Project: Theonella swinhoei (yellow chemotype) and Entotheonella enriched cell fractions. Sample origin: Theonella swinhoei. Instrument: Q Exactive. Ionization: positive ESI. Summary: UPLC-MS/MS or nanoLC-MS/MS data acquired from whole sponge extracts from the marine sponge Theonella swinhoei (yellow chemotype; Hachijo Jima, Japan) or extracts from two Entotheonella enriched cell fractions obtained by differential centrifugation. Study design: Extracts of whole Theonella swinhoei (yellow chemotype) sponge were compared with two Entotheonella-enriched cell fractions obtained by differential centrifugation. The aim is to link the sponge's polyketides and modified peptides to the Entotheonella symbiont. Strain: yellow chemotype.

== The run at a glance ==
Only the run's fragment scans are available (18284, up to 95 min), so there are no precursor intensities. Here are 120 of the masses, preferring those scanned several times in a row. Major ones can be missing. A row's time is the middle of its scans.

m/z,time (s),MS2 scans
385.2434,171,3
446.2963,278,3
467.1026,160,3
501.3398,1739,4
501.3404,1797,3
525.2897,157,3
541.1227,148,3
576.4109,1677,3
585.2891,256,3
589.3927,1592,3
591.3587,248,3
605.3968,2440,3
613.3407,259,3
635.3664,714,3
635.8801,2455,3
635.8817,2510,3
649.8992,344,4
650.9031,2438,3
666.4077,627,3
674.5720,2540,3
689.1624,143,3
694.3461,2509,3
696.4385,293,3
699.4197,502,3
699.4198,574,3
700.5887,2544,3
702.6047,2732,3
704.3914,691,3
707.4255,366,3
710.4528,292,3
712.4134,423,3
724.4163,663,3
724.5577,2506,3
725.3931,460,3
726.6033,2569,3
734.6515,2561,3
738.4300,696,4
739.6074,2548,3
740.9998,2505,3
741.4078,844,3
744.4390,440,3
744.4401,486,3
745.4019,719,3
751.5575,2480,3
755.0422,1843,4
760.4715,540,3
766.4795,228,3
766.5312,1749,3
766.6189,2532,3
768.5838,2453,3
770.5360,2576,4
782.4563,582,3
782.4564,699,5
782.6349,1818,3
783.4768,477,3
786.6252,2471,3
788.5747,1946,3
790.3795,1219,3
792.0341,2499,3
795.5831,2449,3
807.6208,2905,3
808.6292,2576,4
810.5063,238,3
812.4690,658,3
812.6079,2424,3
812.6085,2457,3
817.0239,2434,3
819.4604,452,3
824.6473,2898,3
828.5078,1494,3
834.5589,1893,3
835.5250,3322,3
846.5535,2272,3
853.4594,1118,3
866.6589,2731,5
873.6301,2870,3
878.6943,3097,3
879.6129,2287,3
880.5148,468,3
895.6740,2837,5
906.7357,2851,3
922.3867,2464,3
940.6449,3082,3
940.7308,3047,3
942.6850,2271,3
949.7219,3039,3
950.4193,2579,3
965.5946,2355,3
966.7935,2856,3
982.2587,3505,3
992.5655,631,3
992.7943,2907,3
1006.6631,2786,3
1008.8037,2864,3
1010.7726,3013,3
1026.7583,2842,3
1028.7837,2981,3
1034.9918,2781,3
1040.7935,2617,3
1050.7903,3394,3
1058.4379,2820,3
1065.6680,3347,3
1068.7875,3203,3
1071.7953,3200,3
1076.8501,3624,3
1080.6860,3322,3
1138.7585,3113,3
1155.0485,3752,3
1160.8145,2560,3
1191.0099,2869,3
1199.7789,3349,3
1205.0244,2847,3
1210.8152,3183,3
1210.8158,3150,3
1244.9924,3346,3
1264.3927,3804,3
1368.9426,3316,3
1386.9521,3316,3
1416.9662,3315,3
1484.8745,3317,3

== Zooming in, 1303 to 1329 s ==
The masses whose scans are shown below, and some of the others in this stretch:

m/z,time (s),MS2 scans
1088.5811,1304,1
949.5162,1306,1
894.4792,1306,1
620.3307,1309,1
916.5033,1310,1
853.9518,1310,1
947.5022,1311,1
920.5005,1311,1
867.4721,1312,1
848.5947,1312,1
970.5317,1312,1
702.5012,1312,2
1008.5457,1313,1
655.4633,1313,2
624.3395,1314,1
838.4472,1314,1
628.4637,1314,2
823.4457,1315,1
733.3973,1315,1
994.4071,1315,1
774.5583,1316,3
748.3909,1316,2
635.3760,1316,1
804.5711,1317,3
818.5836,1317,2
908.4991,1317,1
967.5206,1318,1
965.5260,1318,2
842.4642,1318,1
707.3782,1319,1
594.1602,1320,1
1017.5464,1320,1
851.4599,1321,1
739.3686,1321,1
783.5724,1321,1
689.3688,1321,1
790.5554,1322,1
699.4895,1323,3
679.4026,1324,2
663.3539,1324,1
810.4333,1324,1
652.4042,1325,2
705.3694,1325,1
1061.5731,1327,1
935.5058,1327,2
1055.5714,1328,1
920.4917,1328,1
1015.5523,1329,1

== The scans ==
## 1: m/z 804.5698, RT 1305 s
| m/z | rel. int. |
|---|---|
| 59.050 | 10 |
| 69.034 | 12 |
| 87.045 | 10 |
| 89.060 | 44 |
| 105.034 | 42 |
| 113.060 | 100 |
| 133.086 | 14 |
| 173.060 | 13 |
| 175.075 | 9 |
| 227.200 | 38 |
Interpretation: Best ion formula, uncertain: C39H82NO15+. Confidence 0.55.
Candidates for C39H78O15 [M+NH4]+, with the chance of each:
  CCCCCCCCCCCC(=O)OCCOCCOCCOCCOCCOCCOCCOCCOCCOCCOCCOCCOCCOC (27%)
  not listed (73%)
Fragment ions:
  m/z 59.050 C3H7O+
  m/z 69.034 C4H5O+
  m/z 87.045 C4H7O2+
  m/z 89.060 C4H9O2+
  m/z 105.034 C7H5O+
  m/z 113.060 C6H9O2+
  m/z 175.075 C11H11O2+
  m/z 227.200 C14H27O2+

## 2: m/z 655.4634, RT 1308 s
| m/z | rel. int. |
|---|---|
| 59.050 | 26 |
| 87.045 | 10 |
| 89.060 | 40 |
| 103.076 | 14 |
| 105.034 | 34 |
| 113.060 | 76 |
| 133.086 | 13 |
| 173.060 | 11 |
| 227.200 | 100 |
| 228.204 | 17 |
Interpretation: Composition C33H67O12+; not identified further. Another ion of the same compound would help confirm this. Confidence 0.97.
Fragment ions:
  m/z 59.050 C3H7O+
  m/z 87.045 C4H7O2+
  m/z 89.060 C4H9O2+
  m/z 103.076 C5H11O2+
  m/z 105.034 C7H5O+
  m/z 113.060 C6H9O2+
  m/z 227.200 C14H27O2+

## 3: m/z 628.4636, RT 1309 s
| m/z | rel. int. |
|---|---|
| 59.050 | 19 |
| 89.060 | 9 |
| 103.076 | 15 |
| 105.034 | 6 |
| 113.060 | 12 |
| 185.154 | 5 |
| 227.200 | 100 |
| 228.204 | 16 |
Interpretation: Ion C31H66NO11+, likely [M+NH4]+ of C31H62O11; structure open. Confidence 0.97.
Candidates for C31H62O11 [M+NH4]+, with the chance of each:
  CCCCCCCCCCCC(=O)OCCOCCOCCOCCOCCOCCOCCOCCOCCOC (58%)
  not listed (42%)
Fragment ions:
  m/z 59.050 C3H7O+
  m/z 89.060 C4H9O2+
  m/z 103.076 C5H11O2+
  m/z 105.034 C7H5O+
  m/z 113.060 C6H9O2+
  m/z 185.154 C11H21O2+
  m/z 227.200 C14H27O2+

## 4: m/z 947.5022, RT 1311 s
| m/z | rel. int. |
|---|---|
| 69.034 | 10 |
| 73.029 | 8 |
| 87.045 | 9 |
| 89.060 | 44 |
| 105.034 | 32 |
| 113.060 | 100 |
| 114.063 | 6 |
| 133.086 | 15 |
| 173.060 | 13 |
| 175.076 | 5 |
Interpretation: Fragments with one fitting formula: 89.060 C4H9O2+, 87.045 C4H7O2+, 73.029 C3H5O2+. Possible markers: 89.060 (polyethylene glycol unit).

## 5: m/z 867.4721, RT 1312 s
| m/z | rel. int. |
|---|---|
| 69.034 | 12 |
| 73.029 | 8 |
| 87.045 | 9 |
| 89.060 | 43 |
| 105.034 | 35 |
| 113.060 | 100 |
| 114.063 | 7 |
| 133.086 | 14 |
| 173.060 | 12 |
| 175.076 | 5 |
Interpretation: Fragments with one fitting formula: 89.060 C4H9O2+, 87.045 C4H7O2+, 73.029 C3H5O2+. Possible markers: 89.060 (polyethylene glycol unit).

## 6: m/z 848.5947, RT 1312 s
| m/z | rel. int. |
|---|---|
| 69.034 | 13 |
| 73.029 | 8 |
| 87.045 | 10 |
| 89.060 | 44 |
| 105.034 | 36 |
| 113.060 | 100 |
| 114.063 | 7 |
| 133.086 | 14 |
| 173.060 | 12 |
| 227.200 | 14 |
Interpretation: Best ion formula, uncertain: C41H86NO16+. Confidence 0.68.
Candidates for C41H82O16 [M+NH4]+, with the chance of each:
  CCCCCCCCCCCC(=O)OCCOCCOCCOCCOCCOCCOCCOCCOCCOCCOCCOCCOCCOCCOC (35%)
  not listed (65%)
Fragment ions:
  m/z 69.034 C4H5O+
  m/z 73.029 C3H5O2+
  m/z 87.045 C4H7O2+
  m/z 89.060 C4H9O2+
  m/z 105.034 C7H5O+
  m/z 113.060 C6H9O2+
  m/z 227.200 C14H27O2+

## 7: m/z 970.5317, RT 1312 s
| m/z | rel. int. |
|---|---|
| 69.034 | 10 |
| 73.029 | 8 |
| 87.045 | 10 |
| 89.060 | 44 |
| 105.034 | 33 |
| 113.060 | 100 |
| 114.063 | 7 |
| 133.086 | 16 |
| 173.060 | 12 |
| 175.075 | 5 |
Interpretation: Fragments with one fitting formula: 89.060 C4H9O2+, 87.045 C4H7O2+, 73.029 C3H5O2+. Possible markers: 89.060 (polyethylene glycol unit).

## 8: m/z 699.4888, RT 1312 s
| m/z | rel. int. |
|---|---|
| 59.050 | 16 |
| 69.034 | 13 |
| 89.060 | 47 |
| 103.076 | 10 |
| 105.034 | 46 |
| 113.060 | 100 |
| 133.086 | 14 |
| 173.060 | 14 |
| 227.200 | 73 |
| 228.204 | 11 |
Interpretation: Likely CCCCCCCCCCCC(=O)OCCOCCOCCOCCOCCOCCOCCOCCOCCOCCOCCOC or a close isomer (C35H70O13, [M+H]+). Confidence 0.71.
Fragment ions:
  m/z 59.050 C3H7O+
  m/z 69.034 C4H5O+
  m/z 89.060 C4H9O2+
  m/z 103.076 C5H11O2+
  m/z 105.034 C7H5O+
  m/z 113.060 C6H9O2+
  m/z 227.200 C14H27O2+

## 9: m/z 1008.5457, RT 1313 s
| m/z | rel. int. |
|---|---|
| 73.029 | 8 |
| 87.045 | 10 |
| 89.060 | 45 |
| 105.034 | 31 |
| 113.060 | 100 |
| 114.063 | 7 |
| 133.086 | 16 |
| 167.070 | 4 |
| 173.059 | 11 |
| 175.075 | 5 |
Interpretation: Fragments with one fitting formula: 89.060 C4H9O2+, 87.045 C4H7O2+, 73.029 C3H5O2+. Possible markers: 89.060 (polyethylene glycol unit).

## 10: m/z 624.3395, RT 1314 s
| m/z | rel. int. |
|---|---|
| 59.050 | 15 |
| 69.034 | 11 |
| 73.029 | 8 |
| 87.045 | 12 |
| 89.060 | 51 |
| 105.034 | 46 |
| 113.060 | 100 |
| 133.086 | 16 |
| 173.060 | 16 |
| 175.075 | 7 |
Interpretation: Tentative formulas, best first: C32H50NO11+, score 0.24. Fragments with one fitting formula: 89.060 C4H9O2+, 87.045 C4H7O2+, 73.029 C3H5O2+, 59.050 C3H7O+. Possible markers: 89.060 (polyethylene glycol unit).

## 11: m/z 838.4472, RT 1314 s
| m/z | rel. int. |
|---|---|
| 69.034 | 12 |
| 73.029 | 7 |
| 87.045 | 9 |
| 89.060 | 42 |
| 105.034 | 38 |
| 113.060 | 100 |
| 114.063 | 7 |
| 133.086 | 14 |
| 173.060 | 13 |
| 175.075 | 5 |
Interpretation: Fragments with one fitting formula: 89.060 C4H9O2+, 87.045 C4H7O2+, 73.029 C3H5O2+. Possible markers: 89.060 (polyethylene glycol unit).

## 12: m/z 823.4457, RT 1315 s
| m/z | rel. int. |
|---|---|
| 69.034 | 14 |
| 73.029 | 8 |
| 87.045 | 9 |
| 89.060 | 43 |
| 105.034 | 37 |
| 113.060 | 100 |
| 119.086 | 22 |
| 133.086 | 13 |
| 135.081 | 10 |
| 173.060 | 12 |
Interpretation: Fragments with one fitting formula: 89.060 C4H9O2+, 87.045 C4H7O2+, 73.029 C3H5O2+. Possible markers: 89.060 (polyethylene glycol unit).

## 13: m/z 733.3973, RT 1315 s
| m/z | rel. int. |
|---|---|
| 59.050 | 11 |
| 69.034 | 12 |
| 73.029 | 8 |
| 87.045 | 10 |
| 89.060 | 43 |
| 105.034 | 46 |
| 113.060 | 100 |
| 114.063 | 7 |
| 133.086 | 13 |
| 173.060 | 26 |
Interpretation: Fragments with one fitting formula: 89.060 C4H9O2+, 87.045 C4H7O2+, 73.029 C3H5O2+, 59.050 C3H7O+. Possible markers: 89.060 (polyethylene glycol unit).

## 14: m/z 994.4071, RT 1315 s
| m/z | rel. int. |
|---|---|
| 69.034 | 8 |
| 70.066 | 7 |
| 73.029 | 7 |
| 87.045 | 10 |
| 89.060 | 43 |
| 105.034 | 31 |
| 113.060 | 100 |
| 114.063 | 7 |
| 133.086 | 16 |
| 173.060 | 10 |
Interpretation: Fragments with one fitting formula: 89.060 C4H9O2+, 87.045 C4H7O2+, 73.029 C3H5O2+, 70.066 C4H8N+. Possible markers: 89.060 (polyethylene glycol unit).

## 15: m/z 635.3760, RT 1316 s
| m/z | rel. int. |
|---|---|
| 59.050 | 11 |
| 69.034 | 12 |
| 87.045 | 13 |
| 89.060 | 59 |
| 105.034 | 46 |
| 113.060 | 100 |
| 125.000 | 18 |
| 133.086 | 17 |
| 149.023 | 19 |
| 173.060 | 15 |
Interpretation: Best ion formula, uncertain: C35H51N6O3S+. This spectrum alone may not be enough to confirm it. Confidence 0.62.
Candidates for C35H50N6O3S [M+H]+, with the chance of each:
  CC(C)c1nc(CN(C)C(=O)NC(CCN2CCOCC2)C(=O)NC(CCC(N)Cc2ccccc2)Cc2ccccc2)cs1 (40%)
  not listed (60%)
Fragment ions:
  m/z 59.050 C3H7O+
  m/z 69.034 C4H5O+
  m/z 87.045 C4H7O2+
  m/z 105.034 C7H5O+
  m/z 113.060 C6H9O2+
  m/z 125.000 C4HN2O3+

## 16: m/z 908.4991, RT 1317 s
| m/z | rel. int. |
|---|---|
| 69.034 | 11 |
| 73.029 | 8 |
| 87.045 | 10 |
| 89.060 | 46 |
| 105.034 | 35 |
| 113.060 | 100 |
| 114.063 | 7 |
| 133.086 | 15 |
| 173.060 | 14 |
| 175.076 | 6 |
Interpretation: Best ion formula, uncertain: C47H74NO16+. Confidence 0.72.
Fragment ions:
  m/z 69.034 C4H5O+
  m/z 73.029 C3H5O2+
  m/z 87.045 C4H7O2+
  m/z 89.060 C4H9O2+
  m/z 105.034 C7H5O+
  m/z 113.060 C6H9O2+
  m/z 175.076 C11H11O2+

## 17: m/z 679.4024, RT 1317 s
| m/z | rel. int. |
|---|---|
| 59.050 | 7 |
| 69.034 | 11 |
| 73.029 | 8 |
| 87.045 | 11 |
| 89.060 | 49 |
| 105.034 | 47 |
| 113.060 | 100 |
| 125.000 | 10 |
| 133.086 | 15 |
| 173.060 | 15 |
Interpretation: Fragments with one fitting formula: 89.060 C4H9O2+, 87.045 C4H7O2+, 73.029 C3H5O2+, 59.050 C3H7O+. Possible markers: 89.060 (polyethylene glycol unit).

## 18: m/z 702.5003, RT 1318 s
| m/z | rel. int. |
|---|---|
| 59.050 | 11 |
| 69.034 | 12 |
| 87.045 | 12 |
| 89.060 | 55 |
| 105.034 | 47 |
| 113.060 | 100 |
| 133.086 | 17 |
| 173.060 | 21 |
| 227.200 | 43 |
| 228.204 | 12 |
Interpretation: Likely CCCCCCCCCCCC(=O)OCCOCCOCCOCCOCCOCCOCCOCCOCCOCCOCCO or a close isomer (C34H68O13, [M+NH4]+). Confidence 0.71.
Fragment ions:
  m/z 59.050 C3H7O+
  m/z 69.034 C4H5O+
  m/z 87.045 C4H7O2+
  m/z 89.060 C4H9O2+
  m/z 105.034 C7H5O+
  m/z 113.060 C6H9O2+
  m/z 227.200 C14H27O2+

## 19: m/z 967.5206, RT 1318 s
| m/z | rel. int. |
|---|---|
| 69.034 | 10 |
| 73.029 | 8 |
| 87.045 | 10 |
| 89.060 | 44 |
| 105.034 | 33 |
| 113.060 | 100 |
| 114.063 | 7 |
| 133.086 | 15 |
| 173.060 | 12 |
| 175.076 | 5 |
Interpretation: Fragments with one fitting formula: 89.060 C4H9O2+, 87.045 C4H7O2+, 73.029 C3H5O2+. Possible markers: 89.060 (polyethylene glycol unit).

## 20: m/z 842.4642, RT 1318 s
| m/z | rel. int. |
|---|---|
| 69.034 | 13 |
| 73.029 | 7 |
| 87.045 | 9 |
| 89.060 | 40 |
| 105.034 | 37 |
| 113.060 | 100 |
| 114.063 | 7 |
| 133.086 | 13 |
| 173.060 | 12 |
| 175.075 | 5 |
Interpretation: Fragments with one fitting formula: 89.060 C4H9O2+, 87.045 C4H7O2+, 73.029 C3H5O2+. Possible markers: 89.060 (polyethylene glycol unit).

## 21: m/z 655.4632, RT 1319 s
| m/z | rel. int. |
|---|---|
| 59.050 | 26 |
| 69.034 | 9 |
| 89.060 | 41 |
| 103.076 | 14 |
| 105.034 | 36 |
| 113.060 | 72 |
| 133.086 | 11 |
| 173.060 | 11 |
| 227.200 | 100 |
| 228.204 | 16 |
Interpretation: Composition C33H67O12+; not identified further. Another ion of the same compound would help confirm this. Confidence 0.97.
Fragment ions:
  m/z 59.050 C3H7O+
  m/z 69.034 C4H5O+
  m/z 89.060 C4H9O2+
  m/z 103.076 C5H11O2+
  m/z 105.034 C7H5O+
  m/z 113.060 C6H9O2+
  m/z 227.200 C14H27O2+

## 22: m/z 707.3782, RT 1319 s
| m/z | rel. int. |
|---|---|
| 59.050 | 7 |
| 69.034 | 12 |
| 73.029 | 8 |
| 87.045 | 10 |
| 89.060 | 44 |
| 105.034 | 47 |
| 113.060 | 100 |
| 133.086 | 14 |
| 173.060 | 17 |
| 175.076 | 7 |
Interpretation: Tentative formulas, best first: C41H55O10+, score 0.26. Fragments with one fitting formula: 89.060 C4H9O2+, 87.045 C4H7O2+, 73.029 C3H5O2+, 59.050 C3H7O+. Possible markers: 89.060 (polyethylene glycol unit).

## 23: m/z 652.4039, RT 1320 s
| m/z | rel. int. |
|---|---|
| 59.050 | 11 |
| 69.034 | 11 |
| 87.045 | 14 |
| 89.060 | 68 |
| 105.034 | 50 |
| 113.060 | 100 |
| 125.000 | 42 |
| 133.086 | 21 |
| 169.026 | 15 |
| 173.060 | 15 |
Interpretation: Best ion formula, uncertain: C30H63KNO11+. Another ion of the same compound would help confirm this. Confidence 0.68.
Fragment ions:
  m/z 59.050 C3H7O+
  m/z 69.034 C4H5O+
  m/z 87.045 C4H7O2+
  m/z 89.060 C4H9O2+
  m/z 105.034 C7H5O+
  m/z 113.060 C6H9O2+
  m/z 125.000 C4H6KO2+
  m/z 169.026 C6H10KO3+

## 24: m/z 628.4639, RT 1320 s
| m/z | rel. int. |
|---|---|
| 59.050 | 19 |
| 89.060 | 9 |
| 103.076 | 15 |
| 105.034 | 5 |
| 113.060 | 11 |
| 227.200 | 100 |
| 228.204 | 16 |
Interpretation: Ion C31H66NO11+, likely [M+NH4]+ of C31H62O11; structure open. Confidence 0.97.
Candidates for C31H62O11 [M+NH4]+, with the chance of each:
  CCCCCCCCCCCC(=O)OCCOCCOCCOCCOCCOCCOCCOCCOCCOC (59%)
  not listed (41%)
Fragment ions:
  m/z 59.050 C3H7O+
  m/z 89.060 C4H9O2+
  m/z 103.076 C5H11O2+
  m/z 105.034 C7H5O+
  m/z 113.060 C6H9O2+
  m/z 227.200 C14H27O2+

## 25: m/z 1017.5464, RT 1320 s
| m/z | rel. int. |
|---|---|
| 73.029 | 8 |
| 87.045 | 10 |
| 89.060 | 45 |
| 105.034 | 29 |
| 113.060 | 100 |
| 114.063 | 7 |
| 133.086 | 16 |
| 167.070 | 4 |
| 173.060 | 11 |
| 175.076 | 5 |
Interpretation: Fragments with one fitting formula: 89.060 C4H9O2+, 87.045 C4H7O2+, 73.029 C3H5O2+. Possible markers: 89.060 (polyethylene glycol unit).

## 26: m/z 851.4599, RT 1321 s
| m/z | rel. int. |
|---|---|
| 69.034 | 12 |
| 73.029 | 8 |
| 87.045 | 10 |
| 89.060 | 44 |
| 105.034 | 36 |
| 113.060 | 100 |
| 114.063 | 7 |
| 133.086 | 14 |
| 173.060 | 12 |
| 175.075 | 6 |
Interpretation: Fragments with one fitting formula: 89.060 C4H9O2+, 87.045 C4H7O2+, 73.029 C3H5O2+. Possible markers: 89.060 (polyethylene glycol unit).

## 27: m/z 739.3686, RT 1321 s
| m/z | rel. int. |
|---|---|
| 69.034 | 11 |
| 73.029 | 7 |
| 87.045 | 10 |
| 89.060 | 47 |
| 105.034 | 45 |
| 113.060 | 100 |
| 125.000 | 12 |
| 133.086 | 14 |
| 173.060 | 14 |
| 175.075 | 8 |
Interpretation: Fragments with one fitting formula: 89.060 C4H9O2+, 87.045 C4H7O2+, 73.029 C3H5O2+. Possible markers: 89.060 (polyethylene glycol unit).

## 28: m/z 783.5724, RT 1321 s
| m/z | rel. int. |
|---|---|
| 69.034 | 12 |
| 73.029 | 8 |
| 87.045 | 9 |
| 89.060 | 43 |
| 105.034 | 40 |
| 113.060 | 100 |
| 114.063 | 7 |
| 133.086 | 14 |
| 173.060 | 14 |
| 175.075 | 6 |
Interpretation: Fragments with one fitting formula: 89.060 C4H9O2+, 87.045 C4H7O2+, 73.029 C3H5O2+. Possible markers: 89.060 (polyethylene glycol unit).

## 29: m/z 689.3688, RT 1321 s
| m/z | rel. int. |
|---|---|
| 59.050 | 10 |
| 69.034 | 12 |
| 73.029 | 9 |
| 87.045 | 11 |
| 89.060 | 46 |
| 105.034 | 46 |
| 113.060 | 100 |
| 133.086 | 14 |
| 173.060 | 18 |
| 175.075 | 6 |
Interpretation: Fragments with one fitting formula: 89.060 C4H9O2+, 87.045 C4H7O2+, 73.029 C3H5O2+, 59.050 C3H7O+. Possible markers: 89.060 (polyethylene glycol unit).

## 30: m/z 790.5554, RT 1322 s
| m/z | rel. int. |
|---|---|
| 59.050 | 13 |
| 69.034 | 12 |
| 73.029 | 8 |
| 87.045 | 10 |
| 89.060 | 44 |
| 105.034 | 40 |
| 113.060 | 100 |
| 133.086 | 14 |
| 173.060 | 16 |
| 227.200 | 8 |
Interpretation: Best ion formula, uncertain: C38H80NO15+. Confidence 0.68.
Candidates for C38H76O15 [M+NH4]+, with the chance of each:
  CCCCCCCCCCCC(=O)OCCOCCOCCOCCOCCOCCOCCOCCOCCOCCOCCOCCOCCO (41%)
  not listed (59%)
Fragment ions:
  m/z 59.050 C3H7O+
  m/z 69.034 C4H5O+
  m/z 73.029 C3H5O2+
  m/z 87.045 C4H7O2+
  m/z 89.060 C4H9O2+
  m/z 105.034 C7H5O+
  m/z 113.060 C6H9O2+
  m/z 227.200 C14H27O2+

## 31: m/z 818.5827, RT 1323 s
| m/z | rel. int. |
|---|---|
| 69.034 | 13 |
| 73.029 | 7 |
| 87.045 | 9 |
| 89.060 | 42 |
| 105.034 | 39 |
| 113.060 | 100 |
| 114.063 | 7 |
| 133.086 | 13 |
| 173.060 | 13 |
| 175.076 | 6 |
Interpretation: Fragments with one fitting formula: 89.060 C4H9O2+, 87.045 C4H7O2+, 73.029 C3H5O2+. Possible markers: 89.060 (polyethylene glycol unit).

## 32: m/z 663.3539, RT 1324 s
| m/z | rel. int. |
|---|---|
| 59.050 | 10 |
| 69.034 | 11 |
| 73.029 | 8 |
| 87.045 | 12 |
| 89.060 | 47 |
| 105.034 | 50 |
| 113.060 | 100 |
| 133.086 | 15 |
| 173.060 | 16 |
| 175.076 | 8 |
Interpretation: Tentative formulas, best first: C39H51O9+, score 0.21. Fragments with one fitting formula: 89.060 C4H9O2+, 87.045 C4H7O2+, 73.029 C3H5O2+, 59.050 C3H7O+. Possible markers: 89.060 (polyethylene glycol unit).

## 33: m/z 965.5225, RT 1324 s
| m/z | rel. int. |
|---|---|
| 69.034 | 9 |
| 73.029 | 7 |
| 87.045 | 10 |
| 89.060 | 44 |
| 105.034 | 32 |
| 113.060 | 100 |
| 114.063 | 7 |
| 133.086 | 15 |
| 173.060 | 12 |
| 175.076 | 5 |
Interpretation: Fragments with one fitting formula: 89.060 C4H9O2+, 87.045 C4H7O2+, 73.029 C3H5O2+. Possible markers: 89.060 (polyethylene glycol unit).

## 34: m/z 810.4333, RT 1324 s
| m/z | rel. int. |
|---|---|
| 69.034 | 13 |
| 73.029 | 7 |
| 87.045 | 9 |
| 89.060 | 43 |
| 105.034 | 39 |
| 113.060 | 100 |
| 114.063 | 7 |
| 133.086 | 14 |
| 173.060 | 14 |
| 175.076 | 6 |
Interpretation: Fragments with one fitting formula: 89.060 C4H9O2+, 87.045 C4H7O2+, 73.029 C3H5O2+. Possible markers: 89.060 (polyethylene glycol unit).

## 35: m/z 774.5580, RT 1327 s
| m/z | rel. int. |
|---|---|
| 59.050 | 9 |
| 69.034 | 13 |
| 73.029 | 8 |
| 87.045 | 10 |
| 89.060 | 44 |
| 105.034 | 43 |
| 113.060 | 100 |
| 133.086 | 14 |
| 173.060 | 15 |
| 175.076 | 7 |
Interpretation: Fragments with one fitting formula: 89.060 C4H9O2+, 87.045 C4H7O2+, 73.029 C3H5O2+, 59.050 C3H7O+. Possible markers: 89.060 (polyethylene glycol unit).

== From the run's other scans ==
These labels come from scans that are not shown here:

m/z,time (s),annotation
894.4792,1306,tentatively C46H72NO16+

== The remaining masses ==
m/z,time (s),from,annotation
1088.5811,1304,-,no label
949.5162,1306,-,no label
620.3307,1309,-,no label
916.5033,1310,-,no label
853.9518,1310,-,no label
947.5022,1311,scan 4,no label
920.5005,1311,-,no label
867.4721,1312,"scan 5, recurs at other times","no label (perhaps background, or a peak's tail)"
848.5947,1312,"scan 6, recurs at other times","tentatively C41H86NO16+ (perhaps background, or a peak's tail)"
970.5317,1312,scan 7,no label
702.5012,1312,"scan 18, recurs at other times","likely CCCCCCCCCCCC(=O)OCCOCCOCCOCCOCCOCCOCCOCCOCCOCCOCCO or an isomer, C34H68O13 [M+NH4]+, usually a lab contaminant (perhaps background, or a peak's tail)"
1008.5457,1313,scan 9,no label
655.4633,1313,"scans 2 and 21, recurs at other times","probably C33H67O12+ (perhaps background, or a peak's tail)"
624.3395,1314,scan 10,no label
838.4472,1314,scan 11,no label
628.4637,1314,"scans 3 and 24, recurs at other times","probably C31H62O11 [M+NH4]+ (perhaps background, or a peak's tail)"
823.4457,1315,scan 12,no label
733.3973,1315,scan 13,no label
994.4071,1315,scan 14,no label
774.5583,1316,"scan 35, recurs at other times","no label (perhaps background, or a peak's tail)"
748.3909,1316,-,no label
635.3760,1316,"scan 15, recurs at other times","tentatively C35H51N6O3S+ (perhaps background, or a peak's tail)"
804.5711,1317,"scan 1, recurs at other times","tentatively C39H82NO15+ (perhaps background, or a peak's tail)"
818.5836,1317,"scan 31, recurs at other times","no label (perhaps background, or a peak's tail)"
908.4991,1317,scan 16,tentatively C47H74NO16+
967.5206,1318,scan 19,no label
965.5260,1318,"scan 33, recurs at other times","no label (perhaps background, or a peak's tail)"
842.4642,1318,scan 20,no label
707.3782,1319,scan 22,no label
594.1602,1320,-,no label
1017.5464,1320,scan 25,no label
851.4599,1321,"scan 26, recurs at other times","no label (perhaps background, or a peak's tail)"
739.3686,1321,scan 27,no label
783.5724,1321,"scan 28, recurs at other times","no label (perhaps background, or a peak's tail)"
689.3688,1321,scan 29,no label
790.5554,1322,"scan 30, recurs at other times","tentatively C38H80NO15+ (perhaps background, or a peak's tail)"
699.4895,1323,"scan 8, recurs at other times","likely CCCCCCCCCCCC(=O)OCCOCCOCCOCCOCCOCCOCCOCCOCCOCCOCCOC or an isomer, C35H70O13 [M+H]+, usually a lab contaminant (perhaps background, or a peak's tail)"
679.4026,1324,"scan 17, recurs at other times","no label (perhaps background, or a peak's tail)"
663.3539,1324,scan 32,no label
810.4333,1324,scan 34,no label
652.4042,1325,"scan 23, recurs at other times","tentatively C30H63KNO11+ (perhaps background, or a peak's tail)"
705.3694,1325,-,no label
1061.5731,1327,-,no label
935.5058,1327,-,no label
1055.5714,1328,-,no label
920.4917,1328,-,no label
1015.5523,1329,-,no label